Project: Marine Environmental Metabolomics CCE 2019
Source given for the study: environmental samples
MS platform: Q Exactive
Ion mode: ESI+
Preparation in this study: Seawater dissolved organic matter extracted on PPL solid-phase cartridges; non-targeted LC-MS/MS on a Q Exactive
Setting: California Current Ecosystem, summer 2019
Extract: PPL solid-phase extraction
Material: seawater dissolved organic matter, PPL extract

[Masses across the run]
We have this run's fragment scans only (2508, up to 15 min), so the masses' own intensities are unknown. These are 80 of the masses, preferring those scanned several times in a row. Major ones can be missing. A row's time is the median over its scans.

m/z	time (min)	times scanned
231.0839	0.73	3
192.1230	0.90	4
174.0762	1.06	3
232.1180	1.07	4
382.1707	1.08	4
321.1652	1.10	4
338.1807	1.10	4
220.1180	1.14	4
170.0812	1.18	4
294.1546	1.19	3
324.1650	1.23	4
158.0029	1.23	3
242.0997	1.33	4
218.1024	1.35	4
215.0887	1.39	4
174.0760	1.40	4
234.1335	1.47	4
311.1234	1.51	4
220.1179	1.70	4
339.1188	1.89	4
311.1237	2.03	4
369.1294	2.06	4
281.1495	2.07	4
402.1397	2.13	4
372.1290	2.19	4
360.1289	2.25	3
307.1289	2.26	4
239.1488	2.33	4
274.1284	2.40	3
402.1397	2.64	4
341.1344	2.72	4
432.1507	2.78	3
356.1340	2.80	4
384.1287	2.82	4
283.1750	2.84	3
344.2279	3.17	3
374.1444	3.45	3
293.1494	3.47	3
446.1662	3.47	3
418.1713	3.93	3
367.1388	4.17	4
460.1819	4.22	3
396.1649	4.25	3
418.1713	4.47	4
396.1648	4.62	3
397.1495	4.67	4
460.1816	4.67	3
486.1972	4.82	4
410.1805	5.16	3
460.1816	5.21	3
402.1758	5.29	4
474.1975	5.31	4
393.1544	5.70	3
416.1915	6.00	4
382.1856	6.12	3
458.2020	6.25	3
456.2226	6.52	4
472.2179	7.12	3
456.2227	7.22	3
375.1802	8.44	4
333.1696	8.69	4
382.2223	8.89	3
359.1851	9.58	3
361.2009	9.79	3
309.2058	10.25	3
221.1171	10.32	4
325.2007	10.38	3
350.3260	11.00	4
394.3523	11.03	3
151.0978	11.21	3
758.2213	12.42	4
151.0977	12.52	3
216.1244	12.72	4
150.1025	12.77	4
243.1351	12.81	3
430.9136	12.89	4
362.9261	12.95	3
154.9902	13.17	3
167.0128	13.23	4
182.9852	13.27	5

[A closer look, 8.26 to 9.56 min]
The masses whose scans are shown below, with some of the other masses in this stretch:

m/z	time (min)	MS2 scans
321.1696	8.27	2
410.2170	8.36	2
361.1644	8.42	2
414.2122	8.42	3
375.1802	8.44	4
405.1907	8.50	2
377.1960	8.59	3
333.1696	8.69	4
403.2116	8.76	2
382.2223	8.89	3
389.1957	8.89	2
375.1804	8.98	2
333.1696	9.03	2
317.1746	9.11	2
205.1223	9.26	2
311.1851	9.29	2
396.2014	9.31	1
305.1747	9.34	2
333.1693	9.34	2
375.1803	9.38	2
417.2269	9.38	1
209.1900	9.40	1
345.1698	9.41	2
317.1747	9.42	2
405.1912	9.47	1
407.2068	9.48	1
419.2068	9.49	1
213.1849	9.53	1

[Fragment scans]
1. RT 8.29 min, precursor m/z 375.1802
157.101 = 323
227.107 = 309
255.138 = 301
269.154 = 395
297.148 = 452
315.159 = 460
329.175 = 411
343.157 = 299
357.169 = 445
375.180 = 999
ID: Composition C21H27O6+; not identified further. Estimated probability 1.00.
Peak formulas, by exact mass: 157.101 C12H13+; 227.107 C15H15O2+; 255.138 C17H19O2+; 269.154 C18H21O2+; 297.148 C19H21O3+; 315.159 C19H23O4+; 329.175 C20H25O4+; 357.169 C21H25O5+; 375.180 precursor

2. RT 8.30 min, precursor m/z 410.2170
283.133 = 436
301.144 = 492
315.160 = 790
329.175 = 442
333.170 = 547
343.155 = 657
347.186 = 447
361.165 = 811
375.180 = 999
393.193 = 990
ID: C21H32NO7+; most likely C21H28O7 as [M+NH4]+. No structure assigned. Estimated probability 0.99.
Peak formulas, by exact mass: 283.133 C18H19O3+; 301.144 C18H21O4+; 315.160 C19H23O4+; 329.175 C20H25O4+; 333.170 C19H25O5+; 343.155 C20H23O5+; 347.186 C20H27O5+; 361.165 C20H25O6+; 375.180 C21H27O6+

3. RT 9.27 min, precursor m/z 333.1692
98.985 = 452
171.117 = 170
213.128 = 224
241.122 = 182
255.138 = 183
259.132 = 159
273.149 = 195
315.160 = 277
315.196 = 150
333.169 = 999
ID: Composition C19H25O5+; not identified further. Estimated probability 1.00.
Peak formulas, by exact mass: 171.117 C13H15+; 213.128 C15H17O+; 241.122 C16H17O2+; 255.138 C17H19O2+; 259.132 C16H19O3+; 273.149 C17H21O3+; 315.160 C19H23O4+; 333.169 precursor

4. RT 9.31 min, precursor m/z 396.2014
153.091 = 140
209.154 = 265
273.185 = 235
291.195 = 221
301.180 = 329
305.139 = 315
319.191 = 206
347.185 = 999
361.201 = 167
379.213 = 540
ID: C20H30NO7+; most likely C20H26O7 as [M+NH4]+. No structure assigned. Estimated probability 0.90.
Candidates for C20H26O7 [M+NH4]+, with the chance of each: 12% COC(=O)CC1OC(=O)C=C2C3(C)CCCC(C)(C(C)=O)C3C(O)C3OC213; 88% none of these
Peak formulas, by exact mass: 153.091 C9H13O2+; 209.154 C13H21O2+; 273.185 C18H25O2+; 291.195 C18H27O3+; 301.180 C19H25O3+; 305.139 C17H21O5+; 319.191 C19H27O4+

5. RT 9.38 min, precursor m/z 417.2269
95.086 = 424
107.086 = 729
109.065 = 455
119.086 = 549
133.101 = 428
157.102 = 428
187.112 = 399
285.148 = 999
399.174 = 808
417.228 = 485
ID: C24H33O6+; most likely C24H32O6 as [M+H]+. No structure assigned. Estimated probability 0.83.
Candidates for C24H32O6 [M+H]+, with the chance of each: 26% Terreustoxin H, C=C1CC2C3(C)CCC(=O)C(C)(C)C3C(O)C(=O)C2(C)C2C(=O)OC(C)C(=O)C12C; 12% Atranone A, CC1=CCC2C(C(C)C)=CC(=O)OC2(C)CCC(C)=C2OC(=O)C3C2C1OC3(C)O; 62% none of these
Peak formulas, by exact mass: 95.086 C7H11+; 107.086 C8H11+; 109.065 C7H9O+; 119.086 C9H11+; 133.101 C10H13+; 157.102 C12H13+; 187.112 C13H15O+; 285.148 C18H21O3+; 417.228 precursor

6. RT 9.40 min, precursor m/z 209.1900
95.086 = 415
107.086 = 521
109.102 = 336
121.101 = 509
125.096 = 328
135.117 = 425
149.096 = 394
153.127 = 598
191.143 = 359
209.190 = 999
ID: C14H25O+; most likely C14H24O as [M+H]+. No structure assigned. Estimated probability 0.74.
Peak formulas, by exact mass: 95.086 C7H11+; 107.086 C8H11+; 109.102 C8H13+; 121.101 C9H13+; 125.096 C8H13O+; 135.117 C10H15+; 153.127 C10H17O+; 209.190 precursor

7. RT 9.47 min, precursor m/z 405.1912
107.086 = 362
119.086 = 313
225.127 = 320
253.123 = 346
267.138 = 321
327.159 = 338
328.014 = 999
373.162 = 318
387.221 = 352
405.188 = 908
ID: Ion formula probably C22H29O7+. Estimated probability 0.70.
Peak formulas, by exact mass: 107.086 C8H11+; 119.086 C9H11+; 225.127 C16H17O+; 253.123 C17H17O2+; 267.138 C18H19O2+; 405.188 precursor

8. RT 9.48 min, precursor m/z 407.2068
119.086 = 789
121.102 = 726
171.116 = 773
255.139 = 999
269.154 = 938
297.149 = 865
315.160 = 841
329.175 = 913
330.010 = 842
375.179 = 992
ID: C22H31O7+; most likely C22H30O7 as [M+H]+. No structure assigned. Estimated probability 0.83.
Peak formulas, by exact mass: 119.086 C9H11+; 121.102 C9H13+; 171.116 C13H15+; 255.139 C17H19O2+; 269.154 C18H21O2+; 297.149 C19H21O3+; 315.160 C19H23O4+; 329.175 C20H25O4+

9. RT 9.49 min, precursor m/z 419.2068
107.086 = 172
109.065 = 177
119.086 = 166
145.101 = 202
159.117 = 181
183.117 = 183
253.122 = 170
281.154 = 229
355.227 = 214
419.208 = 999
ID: Composition C23H31O7+; not identified further. This scan alone may not settle the call. Estimated probability 0.95.
Peak formulas, by exact mass: 107.086 C8H11+; 109.065 C7H9O+; 119.086 C9H11+; 145.101 C11H13+; 159.117 C12H15+; 183.117 C14H15+; 253.122 C17H17O2+; 281.154 C19H21O2+; 419.208 precursor

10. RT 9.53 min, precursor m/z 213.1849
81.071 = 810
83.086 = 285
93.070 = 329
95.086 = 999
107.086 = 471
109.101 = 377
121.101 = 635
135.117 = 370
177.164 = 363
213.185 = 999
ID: C13H25O2+; most likely C13H24O2 as [M+H]+. No structure assigned. Estimated probability 0.88.
Peak formulas, by exact mass: 81.071 C6H9+; 83.086 C6H11+; 93.070 C7H9+; 95.086 C7H11+; 107.086 C8H11+; 109.101 C8H13+; 135.117 C10H15+; 177.164 C13H21+; 213.185 precursor

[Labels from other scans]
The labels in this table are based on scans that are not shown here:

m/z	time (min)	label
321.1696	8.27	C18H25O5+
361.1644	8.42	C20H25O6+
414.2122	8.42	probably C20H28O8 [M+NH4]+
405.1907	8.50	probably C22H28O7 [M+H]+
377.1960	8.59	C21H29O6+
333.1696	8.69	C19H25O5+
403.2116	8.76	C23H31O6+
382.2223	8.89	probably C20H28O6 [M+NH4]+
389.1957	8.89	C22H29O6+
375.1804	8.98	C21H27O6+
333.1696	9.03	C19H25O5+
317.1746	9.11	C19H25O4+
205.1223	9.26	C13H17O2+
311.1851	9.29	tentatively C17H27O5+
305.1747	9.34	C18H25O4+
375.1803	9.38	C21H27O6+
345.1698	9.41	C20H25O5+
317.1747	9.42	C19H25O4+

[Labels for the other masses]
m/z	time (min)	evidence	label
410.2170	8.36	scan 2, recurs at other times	probably C21H28O7 [M+NH4]+ (perhaps background, or a peak's tail)
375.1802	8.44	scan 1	C21H27O6+
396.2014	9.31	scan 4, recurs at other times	probably C20H26O7 [M+NH4]+ (perhaps background, or a peak's tail)
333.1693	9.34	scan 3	C19H25O5+
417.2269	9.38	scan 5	probably C24H32O6 [M+H]+
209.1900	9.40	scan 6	probably C14H24O [M+H]+
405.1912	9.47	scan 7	tentatively C22H29O7+
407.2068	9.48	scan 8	probably C22H30O7 [M+H]+
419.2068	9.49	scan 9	probably C23H31O7+
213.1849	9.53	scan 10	probably C13H24O2 [M+H]+